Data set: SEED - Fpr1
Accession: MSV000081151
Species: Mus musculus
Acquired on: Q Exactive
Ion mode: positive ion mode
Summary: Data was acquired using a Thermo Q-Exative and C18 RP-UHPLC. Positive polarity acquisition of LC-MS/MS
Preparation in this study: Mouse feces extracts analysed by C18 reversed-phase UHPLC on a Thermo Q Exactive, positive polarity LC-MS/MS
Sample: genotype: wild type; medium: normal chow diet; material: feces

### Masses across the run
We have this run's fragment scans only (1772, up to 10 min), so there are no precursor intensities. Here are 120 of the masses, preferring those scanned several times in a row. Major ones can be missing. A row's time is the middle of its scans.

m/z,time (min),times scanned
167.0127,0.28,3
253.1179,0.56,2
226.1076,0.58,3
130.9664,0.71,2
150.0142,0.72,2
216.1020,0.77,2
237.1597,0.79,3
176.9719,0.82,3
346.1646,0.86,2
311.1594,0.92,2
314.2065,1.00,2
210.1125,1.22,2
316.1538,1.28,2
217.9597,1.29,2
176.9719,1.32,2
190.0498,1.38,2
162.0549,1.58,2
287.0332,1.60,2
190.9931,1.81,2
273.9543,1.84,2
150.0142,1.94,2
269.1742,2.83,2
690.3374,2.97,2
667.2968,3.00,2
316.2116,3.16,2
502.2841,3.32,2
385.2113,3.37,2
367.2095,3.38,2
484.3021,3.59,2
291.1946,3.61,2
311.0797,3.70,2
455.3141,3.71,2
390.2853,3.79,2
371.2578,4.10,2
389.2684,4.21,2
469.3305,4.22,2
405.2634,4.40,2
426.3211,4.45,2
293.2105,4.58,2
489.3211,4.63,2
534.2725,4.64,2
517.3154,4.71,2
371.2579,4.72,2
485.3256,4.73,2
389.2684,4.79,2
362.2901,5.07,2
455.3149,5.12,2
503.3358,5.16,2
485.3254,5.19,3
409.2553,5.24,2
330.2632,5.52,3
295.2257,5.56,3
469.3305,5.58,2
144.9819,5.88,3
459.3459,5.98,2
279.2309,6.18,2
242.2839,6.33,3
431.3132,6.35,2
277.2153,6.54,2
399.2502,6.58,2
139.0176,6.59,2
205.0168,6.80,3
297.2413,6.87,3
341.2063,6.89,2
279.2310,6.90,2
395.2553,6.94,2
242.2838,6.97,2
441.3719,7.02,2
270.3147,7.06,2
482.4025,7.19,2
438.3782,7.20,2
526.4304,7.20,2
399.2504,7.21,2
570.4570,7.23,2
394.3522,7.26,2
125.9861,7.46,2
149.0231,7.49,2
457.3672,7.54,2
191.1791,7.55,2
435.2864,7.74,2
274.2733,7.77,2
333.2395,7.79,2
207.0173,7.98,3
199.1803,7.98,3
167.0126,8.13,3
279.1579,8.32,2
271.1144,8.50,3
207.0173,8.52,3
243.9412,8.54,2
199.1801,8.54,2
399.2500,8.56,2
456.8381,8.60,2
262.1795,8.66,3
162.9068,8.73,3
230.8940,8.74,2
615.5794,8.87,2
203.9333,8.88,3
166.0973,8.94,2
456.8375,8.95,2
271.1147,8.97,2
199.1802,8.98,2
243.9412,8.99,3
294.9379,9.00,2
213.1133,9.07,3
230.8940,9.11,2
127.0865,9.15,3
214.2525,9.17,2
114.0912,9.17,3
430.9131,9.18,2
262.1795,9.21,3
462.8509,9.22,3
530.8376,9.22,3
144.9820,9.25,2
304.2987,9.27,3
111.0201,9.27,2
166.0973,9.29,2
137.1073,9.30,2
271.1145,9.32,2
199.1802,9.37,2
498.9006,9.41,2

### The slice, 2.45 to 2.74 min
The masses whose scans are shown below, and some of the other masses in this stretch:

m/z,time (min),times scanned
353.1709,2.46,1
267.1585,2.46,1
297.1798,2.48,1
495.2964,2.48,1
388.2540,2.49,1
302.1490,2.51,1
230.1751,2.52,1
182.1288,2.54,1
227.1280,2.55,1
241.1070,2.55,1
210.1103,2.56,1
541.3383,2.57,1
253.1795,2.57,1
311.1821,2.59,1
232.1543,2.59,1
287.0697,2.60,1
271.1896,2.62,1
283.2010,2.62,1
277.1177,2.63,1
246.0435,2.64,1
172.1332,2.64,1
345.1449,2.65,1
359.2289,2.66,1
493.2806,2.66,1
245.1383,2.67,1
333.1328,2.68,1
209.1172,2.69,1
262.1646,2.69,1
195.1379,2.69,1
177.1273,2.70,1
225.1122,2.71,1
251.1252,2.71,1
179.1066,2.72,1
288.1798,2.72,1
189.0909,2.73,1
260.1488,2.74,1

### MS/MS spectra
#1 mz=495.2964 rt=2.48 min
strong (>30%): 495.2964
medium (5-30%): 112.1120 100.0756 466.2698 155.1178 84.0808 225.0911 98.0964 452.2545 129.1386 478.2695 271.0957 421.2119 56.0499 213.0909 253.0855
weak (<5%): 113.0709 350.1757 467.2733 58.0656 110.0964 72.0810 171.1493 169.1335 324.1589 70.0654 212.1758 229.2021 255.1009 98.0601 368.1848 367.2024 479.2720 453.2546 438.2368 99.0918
Likely formula C28H38N4O4 ([M+H]+, ion C28H39N4O4+).
Structure candidates for C28H38N4O4 [M+H]+, most likely first:
  O=C1CC2NCCCNCCCCN(CCCN1)C(=O)CCc1ccc(O)c(c1)Oc1ccc2cc1 (in silico) (0.18)
  something else (0.82)
Peak formulas, by exact mass:
  56.0499 C3H6N+
  58.0656 C3H8N+
  70.0654 C4H8N+
  72.0810 C4H10N+
  84.0808 C5H10N+
  98.0601 C5H8NO+
  98.0964 C6H12N+
  99.0918 C5H11N2+
  100.0756 C5H10NO+
  110.0964 C7H12N+
  112.1120 C7H14N+
  113.0709 C5H9N2O+
  129.1386 C7H17N2+
  155.1178 C8H15N2O+
  169.1335 C9H17N2O+
  171.1493 C9H19N2O+
  212.1758 C11H22N3O+
  213.0909 C14H13O2+
  225.0911 C15H13O2+
  229.2021 C11H25N4O+
  253.0855 C16H13O3+
  255.1009 C16H15O3+
  271.0957 C16H15O4+
  324.1589 C20H22NO3+ (loss of C8H17N3O)
  350.1757 C22H24NO3+ (loss of C6H15N3O)
  367.2024 C22H27N2O3+ (loss of C6H12N2O)
  368.1848 C22H26NO4+ (loss of C6H13N3)
  421.2119 C25H29N2O4+ (loss of C3H10N2)
  438.2368 C25H32N3O4+ (loss of C3H7N)
  452.2545 C26H34N3O4+ (loss of C2H5N)
  466.2698 C27H36N3O4+ (loss of CH3N)
  478.2695 C28H36N3O4+ (loss of NH3)
  495.2964 C28H39N4O4+ precursor

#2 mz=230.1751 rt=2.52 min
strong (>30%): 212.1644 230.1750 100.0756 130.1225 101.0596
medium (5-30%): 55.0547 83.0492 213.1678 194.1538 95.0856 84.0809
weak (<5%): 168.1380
The ion is C12H24NO3+.
Peak formulas, by exact mass:
  55.0547 C4H7+ (loss of C8H17NO3)
  83.0492 C5H7O+ (loss of C7H17NO2)
  84.0809 C5H10N+ (loss of C7H14O3)
  95.0856 C7H11+ (loss of C5H13NO3)
  100.0756 C5H10NO+ (loss of C7H14O2)
  101.0596 C5H9O2+ (loss of C7H15NO)
  130.1225 C7H16NO+ (loss of C5H8O2)
  168.1380 C10H18NO+ (loss of C2H6O2)
  194.1538 C12H20NO+ (loss of 2 H2O)
  212.1644 C12H22NO2+ (loss of H2O)
  230.1750 C12H24NO3+ precursor

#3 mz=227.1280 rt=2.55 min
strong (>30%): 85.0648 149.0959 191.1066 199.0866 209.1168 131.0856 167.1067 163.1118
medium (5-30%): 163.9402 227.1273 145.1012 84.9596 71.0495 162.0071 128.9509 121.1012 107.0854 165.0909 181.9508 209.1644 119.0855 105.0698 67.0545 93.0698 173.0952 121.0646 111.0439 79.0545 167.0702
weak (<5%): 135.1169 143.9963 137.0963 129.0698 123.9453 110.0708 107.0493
[M+H]+ of C12H18O4. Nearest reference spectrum 12-hydroxyjasmonic acid, C1(CC=CCCO)C(=O)CCC1CC(=O)O; the fit is partial, so an isomer is as likely.
Peak formulas, by exact mass:
  67.0545 C5H7+ (loss of C7H12O4)
  71.0495 C4H7O+ (loss of C8H12O3)
  79.0545 C6H7+ (loss of C6H12O4)
  85.0648 C5H9O+ (loss of C7H10O3)
  93.0698 C7H9+ (loss of C5H10O4)
  105.0698 C8H9+ (loss of C4H10O4)
  111.0439 C6H7O2+ (loss of C6H12O2)
  119.0855 C9H11+ (loss of C3H8O4)
  131.0856 C10H11+
  137.0963 C9H13O+ (loss of C3H6O3)
  145.1012 C11H13+
  149.0959 C10H13O+ (loss of C2H6O3)
  163.1118 C11H15O+ (loss of CH2O2 + H2O)
  165.0909 C10H13O2+ (loss of C2H6O2)
  167.1067 C10H15O2+ (loss of C2H4O2)
  173.0952 C12H13O+ (loss of 3 H2O)
  191.1066 C12H15O2+ (loss of 2 H2O)
  209.1168 C12H17O3+ (loss of H2O)
  227.1273 C12H19O4+ precursor

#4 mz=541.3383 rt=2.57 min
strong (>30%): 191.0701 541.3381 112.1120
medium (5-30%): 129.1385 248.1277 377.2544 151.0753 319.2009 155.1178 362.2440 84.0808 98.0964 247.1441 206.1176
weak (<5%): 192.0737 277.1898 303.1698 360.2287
Likely formula C30H44N4O5 ([M+H]+, ion C30H45N4O5+).
Peak formulas, by exact mass:
  84.0808 C5H10N+
  98.0964 C6H12N+
  112.1120 C7H14N+
  129.1385 C7H17N2+
  151.0753 C9H11O2+
  155.1178 C8H15N2O+
  191.0701 C11H11O3+
  206.1176 C12H16NO2+
  247.1441 C14H19N2O2+
  248.1277 C14H18NO3+
  319.2009 C18H27N2O3+
  362.2440 C20H32N3O3+ (loss of C10H13NO2)
  377.2544 C20H33N4O3+ (loss of C10H12O2)
  541.3381 C30H45N4O5+ precursor

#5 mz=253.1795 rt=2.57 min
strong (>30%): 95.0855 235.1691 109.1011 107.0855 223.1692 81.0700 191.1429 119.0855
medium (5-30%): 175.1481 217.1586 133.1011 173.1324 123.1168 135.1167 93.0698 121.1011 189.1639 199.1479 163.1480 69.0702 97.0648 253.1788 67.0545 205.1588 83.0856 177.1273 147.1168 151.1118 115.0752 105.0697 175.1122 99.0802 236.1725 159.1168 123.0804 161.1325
Likely formula C15H24O3 ([M+H]+, ion C15H25O3+).
Peak formulas, by exact mass:
  67.0545 C5H7+ (loss of C10H18O3)
  69.0702 C5H9+ (loss of C10H16O3)
  81.0700 C6H9+ (loss of C9H16O3)
  83.0856 C6H11+ (loss of C9H14O3)
  93.0698 C7H9+ (loss of C8H16O3)
  95.0855 C7H11+ (loss of C8H14O3)
  97.0648 C6H9O+ (loss of C9H16O2)
  99.0802 C6H11O+ (loss of C9H14O2)
  105.0697 C8H9+ (loss of C7H16O3)
  107.0855 C8H11+ (loss of C7H14O3)
  109.1011 C8H13+ (loss of C7H12O3)
  115.0752 C6H11O2+ (loss of C9H14O)
  119.0855 C9H11+ (loss of C6H14O3)
  121.1011 C9H13+ (loss of C6H12O3)
  123.0804 C8H11O+ (loss of C7H14O2)
  123.1168 C9H15+ (loss of C6H10O3)
  133.1011 C10H13+ (loss of C5H12O3)
  135.1167 C10H15+ (loss of C5H10O3)
  147.1168 C11H15+ (loss of C4H10O3)
  151.1118 C10H15O+ (loss of C5H10O2)
  159.1168 C12H15+
  161.1325 C12H17+ (loss of C3H8O3)
  163.1480 C12H19+ (loss of C3H6O3)
  173.1324 C13H17+
  175.1122 C12H15O+
  175.1481 C13H19+ (loss of C2H6O3)
  177.1273 C12H17O+ (loss of C3H8O2)
  189.1639 C14H21+ (loss of CH2O2 + H2O)
  191.1429 C13H19O+ (loss of C2H6O2)
  199.1479 C15H19+ (loss of 3 H2O)
  205.1588 C14H21O+ (loss of CH4O2)
  217.1586 C15H21O+ (loss of 2 H2O)
  223.1692 C14H23O2+ (loss of CH2O)
  235.1691 C15H23O2+ (loss of H2O)
  253.1788 C15H25O3+ precursor

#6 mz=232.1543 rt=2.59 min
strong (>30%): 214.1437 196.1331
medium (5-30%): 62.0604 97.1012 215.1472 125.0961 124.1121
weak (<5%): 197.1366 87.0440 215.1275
The ion is C11H22NO4+.
Peak formulas, by exact mass:
  62.0604 C2H8NO+ (loss of C9H14O3)
  97.1012 C7H13+ (loss of C4H9NO4)
  124.1121 C8H14N+ (loss of C3H8O4)
  125.0961 C8H13O+ (loss of C3H9NO3)
  196.1331 C11H18NO2+ (loss of 2 H2O)
  214.1437 C11H20NO3+ (loss of H2O)

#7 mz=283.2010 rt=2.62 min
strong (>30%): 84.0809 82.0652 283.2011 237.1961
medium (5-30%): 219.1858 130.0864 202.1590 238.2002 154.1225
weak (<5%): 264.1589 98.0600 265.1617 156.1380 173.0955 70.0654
The ion is C15H27N2O3+.
Peak formulas, by exact mass:
  82.0652 C5H8N+
  84.0809 C5H10N+ (loss of C10H17NO3)
  98.0600 C5H8NO+ (loss of C10H19NO2)
  130.0864 C6H12NO2+ (loss of C9H15NO)
  154.1225 C9H16NO+ (loss of C6H11NO2)
  202.1590 C14H20N+
  219.1858 C14H23N2+ (loss of CH2O2 + H2O)
  237.1961 C14H25N2O+ (loss of CH2O2)
  283.2011 C15H27N2O3+ precursor

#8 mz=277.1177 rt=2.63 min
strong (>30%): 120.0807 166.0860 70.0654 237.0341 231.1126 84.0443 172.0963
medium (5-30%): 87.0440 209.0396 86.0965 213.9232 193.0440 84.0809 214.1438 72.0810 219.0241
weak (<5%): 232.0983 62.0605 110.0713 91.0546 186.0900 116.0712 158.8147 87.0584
Likely formula C14H16N2O4 ([M+H]+, ion C14H17N2O4+).
Peak formulas, by exact mass:
  62.0605 C2H8NO+
  70.0654 C4H8N+
  72.0810 C4H10N+
  84.0443 C4H6NO+ (loss of C10H11NO3)
  84.0809 C5H10N+ (loss of C9H7NO4)
  86.0965 C5H12N+ (loss of C9H5NO4)
  87.0440 C4H7O2+ (loss of C10H10N2O2)
  91.0546 C7H7+ (loss of C7H10N2O4)
  120.0807 C8H10N+ (loss of C6H7NO4)
  166.0860 C9H12NO2+ (loss of C5H5NO2)
  172.0963 C8H14NO3+ (loss of C6H3NO)
  231.1126 C13H15N2O2+ (loss of CH2O2)

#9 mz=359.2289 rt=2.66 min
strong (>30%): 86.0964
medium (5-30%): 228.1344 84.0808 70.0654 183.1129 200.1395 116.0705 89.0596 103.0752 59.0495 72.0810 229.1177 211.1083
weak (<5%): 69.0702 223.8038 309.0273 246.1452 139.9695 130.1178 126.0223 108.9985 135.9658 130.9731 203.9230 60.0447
Likely formula C16H30N4O5 ([M+H]+, ion C16H31N4O5+).
Peak formulas, by exact mass:
  59.0495 C3H7O+
  69.0702 C5H9+
  70.0654 C4H8N+
  72.0810 C4H10N+
  84.0808 C5H10N+
  86.0964 C5H12N+
  89.0596 C4H9O2+
  103.0752 C5H11O2+
  116.0705 C5H10NO2+
  183.1129 C9H15N2O2+ (loss of C7H16N2O3)
  200.1395 C9H18N3O2+ (loss of C7H13NO3)
  211.1083 C10H15N2O3+ (loss of C6H16N2O2)
  228.1344 C10H18N3O3+ (loss of C6H13NO2)
  229.1177 C10H17N2O4+ (loss of C6H14N2O)

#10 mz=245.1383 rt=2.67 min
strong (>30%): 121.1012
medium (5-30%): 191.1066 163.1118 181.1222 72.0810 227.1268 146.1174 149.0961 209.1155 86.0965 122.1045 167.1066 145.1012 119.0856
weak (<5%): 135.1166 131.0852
Likely formula C12H20O5 ([M+H]+, ion C12H21O5+).
Peak formulas, by exact mass:
  119.0856 C9H11+
  121.1012 C9H13+ (loss of C3H8O5)
  135.1166 C10H15+ (loss of C2H6O5)
  145.1012 C11H13+
  149.0961 C10H13O+
  163.1118 C11H15O+
  167.1066 C10H15O2+ (loss of C2H6O3)
  181.1222 C11H17O2+ (loss of CH2O2 + H2O)
  191.1066 C12H15O2+ (loss of 3 H2O)
  227.1268 C12H19O4+ (loss of H2O)

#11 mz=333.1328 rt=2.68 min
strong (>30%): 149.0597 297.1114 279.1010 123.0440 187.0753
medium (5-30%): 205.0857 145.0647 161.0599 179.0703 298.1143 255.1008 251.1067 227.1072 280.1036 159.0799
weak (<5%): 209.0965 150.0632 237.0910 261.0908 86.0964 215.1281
The ion is C18H21O6+.
Peak formulas, by exact mass:
  123.0440 C7H7O2+
  145.0647 C10H9O+ (loss of C8H12O5)
  149.0597 C9H9O2+ (loss of C9H12O4)
  159.0799 C11H11O+ (loss of C7H10O5)
  161.0599 C10H9O2+ (loss of C8H12O4)
  179.0703 C10H11O3+ (loss of C8H10O3)
  187.0753 C12H11O2+ (loss of C6H10O4)
  205.0857 C12H13O3+ (loss of C6H8O3)
  209.0965 C15H13O+ (loss of C3H8O5)
  227.1072 C15H15O2+ (loss of C3H6O4)
  237.0910 C16H13O2+
  251.1067 C17H15O2+
  255.1008 C16H15O3+ (loss of C2H6O3)
  279.1010 C18H15O3+ (loss of 3 H2O)
  297.1114 C18H17O4+ (loss of 2 H2O)

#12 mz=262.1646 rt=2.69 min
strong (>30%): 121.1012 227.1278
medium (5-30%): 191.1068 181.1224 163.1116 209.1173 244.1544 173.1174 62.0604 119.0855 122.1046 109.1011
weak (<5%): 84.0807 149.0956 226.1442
Comes out with scan 10, and the two masses fit one molecule, C12H20O5, as [M+H]+ there and [M+NH4]+ here. That would make the ion C12H24NO5+.
Peak formulas, by exact mass:
  109.1011 C8H13+ (loss of C4H11NO5)
  119.0855 C9H11+
  121.1012 C9H13+
  149.0956 C10H13O+
  163.1116 C11H15O+
  173.1174 C9H17O3+ (loss of C3H7NO2)
  181.1224 C11H17O2+
  191.1068 C12H15O2+
  209.1173 C12H17O3+ (loss of 2 H2O + NH3)
  227.1278 C12H19O4+ (loss of H2O + NH3)
  244.1544 C12H22NO4+ (loss of H2O)

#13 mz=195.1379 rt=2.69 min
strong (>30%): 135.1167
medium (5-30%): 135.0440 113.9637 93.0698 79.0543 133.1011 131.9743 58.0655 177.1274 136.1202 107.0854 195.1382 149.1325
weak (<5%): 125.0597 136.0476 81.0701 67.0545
The ion is C12H19O2+.
Peak formulas, by exact mass:
  79.0543 C6H7+ (loss of C6H12O2)
  93.0698 C7H9+ (loss of C5H10O2)
  107.0854 C8H11+ (loss of C4H8O2)
  125.0597 C7H9O2+ (loss of C5H10)
  133.1011 C10H13+ (loss of C2H6O2)
  135.1167 C10H15+ (loss of C2H4O2)
  149.1325 C11H17+ (loss of CH2O2)
  177.1274 C12H17O+ (loss of H2O)
  195.1382 C12H19O2+ precursor

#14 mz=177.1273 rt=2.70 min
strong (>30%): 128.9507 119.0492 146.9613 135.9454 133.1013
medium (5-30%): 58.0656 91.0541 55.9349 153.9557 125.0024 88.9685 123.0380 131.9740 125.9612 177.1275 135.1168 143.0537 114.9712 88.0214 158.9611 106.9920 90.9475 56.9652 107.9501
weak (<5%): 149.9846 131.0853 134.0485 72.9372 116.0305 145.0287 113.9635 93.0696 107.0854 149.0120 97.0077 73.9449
The ion is C12H17O+. This ion alone may not settle the call. Much of the strong signal is not assigned to this ion.

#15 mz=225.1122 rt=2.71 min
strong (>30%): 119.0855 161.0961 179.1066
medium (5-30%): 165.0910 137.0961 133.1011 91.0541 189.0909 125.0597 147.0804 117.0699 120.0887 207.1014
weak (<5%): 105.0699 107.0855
The ion is C12H17O4+.
Peak formulas, by exact mass:
  91.0541 C7H7+ (loss of C5H10O4)
  117.0699 C9H9+ (loss of C3H8O4)
  119.0855 C9H11+ (loss of C3H6O4)
  125.0597 C7H9O2+ (loss of C5H8O2)
  133.1011 C10H13+ (loss of C2H4O4)
  137.0961 C9H13O+ (loss of C3H4O3)
  147.0804 C10H11O+ (loss of C2H6O3)
  161.0961 C11H13O+ (loss of CH2O2 + H2O)
  165.0910 C10H13O2+ (loss of C2H4O2)
  179.1066 C11H15O2+ (loss of CH2O2)
  189.0909 C12H13O2+ (loss of 2 H2O)
  207.1014 C12H15O3+ (loss of H2O)

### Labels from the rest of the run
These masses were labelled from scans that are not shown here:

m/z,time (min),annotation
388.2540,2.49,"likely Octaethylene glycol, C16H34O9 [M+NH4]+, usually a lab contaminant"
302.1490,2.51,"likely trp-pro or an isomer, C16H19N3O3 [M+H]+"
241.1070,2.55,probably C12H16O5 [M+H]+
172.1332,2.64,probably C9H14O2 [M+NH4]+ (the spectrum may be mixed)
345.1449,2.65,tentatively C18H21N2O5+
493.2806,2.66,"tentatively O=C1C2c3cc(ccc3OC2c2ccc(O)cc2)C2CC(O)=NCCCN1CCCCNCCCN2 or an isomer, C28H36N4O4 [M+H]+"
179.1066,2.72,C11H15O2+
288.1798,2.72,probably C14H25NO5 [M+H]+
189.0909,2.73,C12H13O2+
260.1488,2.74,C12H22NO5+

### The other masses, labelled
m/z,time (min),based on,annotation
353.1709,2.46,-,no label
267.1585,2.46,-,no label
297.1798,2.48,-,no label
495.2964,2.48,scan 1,probably C28H38N4O4 [M+H]+
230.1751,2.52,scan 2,C12H24NO3+
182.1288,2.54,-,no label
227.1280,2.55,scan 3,"tentatively 12-hydroxyjasmonic acid or an isomer, C12H18O4 [M+H]+"
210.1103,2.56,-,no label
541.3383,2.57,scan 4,probably C30H44N4O5 [M+H]+
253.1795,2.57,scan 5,probably C15H24O3 [M+H]+
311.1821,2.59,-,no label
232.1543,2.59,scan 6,C11H22NO4+
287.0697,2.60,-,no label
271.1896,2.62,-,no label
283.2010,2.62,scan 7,C15H27N2O3+
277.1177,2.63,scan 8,probably C14H16N2O4 [M+H]+
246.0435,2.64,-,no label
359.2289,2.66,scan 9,probably C16H30N4O5 [M+H]+
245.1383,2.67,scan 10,probably C12H20O5 [M+H]+
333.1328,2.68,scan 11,C18H21O6+
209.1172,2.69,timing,probably [M+H-2H2O]+ of the molecule that gives 245.1383 (C12H20O5)
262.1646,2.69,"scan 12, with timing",probably [M+NH4]+ of the molecule that gives 245.1383 (C12H20O5)
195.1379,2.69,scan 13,C12H19O2+
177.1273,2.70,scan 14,probably C12H17O+ (the spectrum may be mixed)
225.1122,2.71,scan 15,C12H17O4+
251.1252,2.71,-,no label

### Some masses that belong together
- At 2.67 min, 3 masses probably come from one molecule, C12H20O5: 245.1383 [M+H]+, 262.1646 [M+NH4]+ and 209.1172 [M+H-2H2O]+.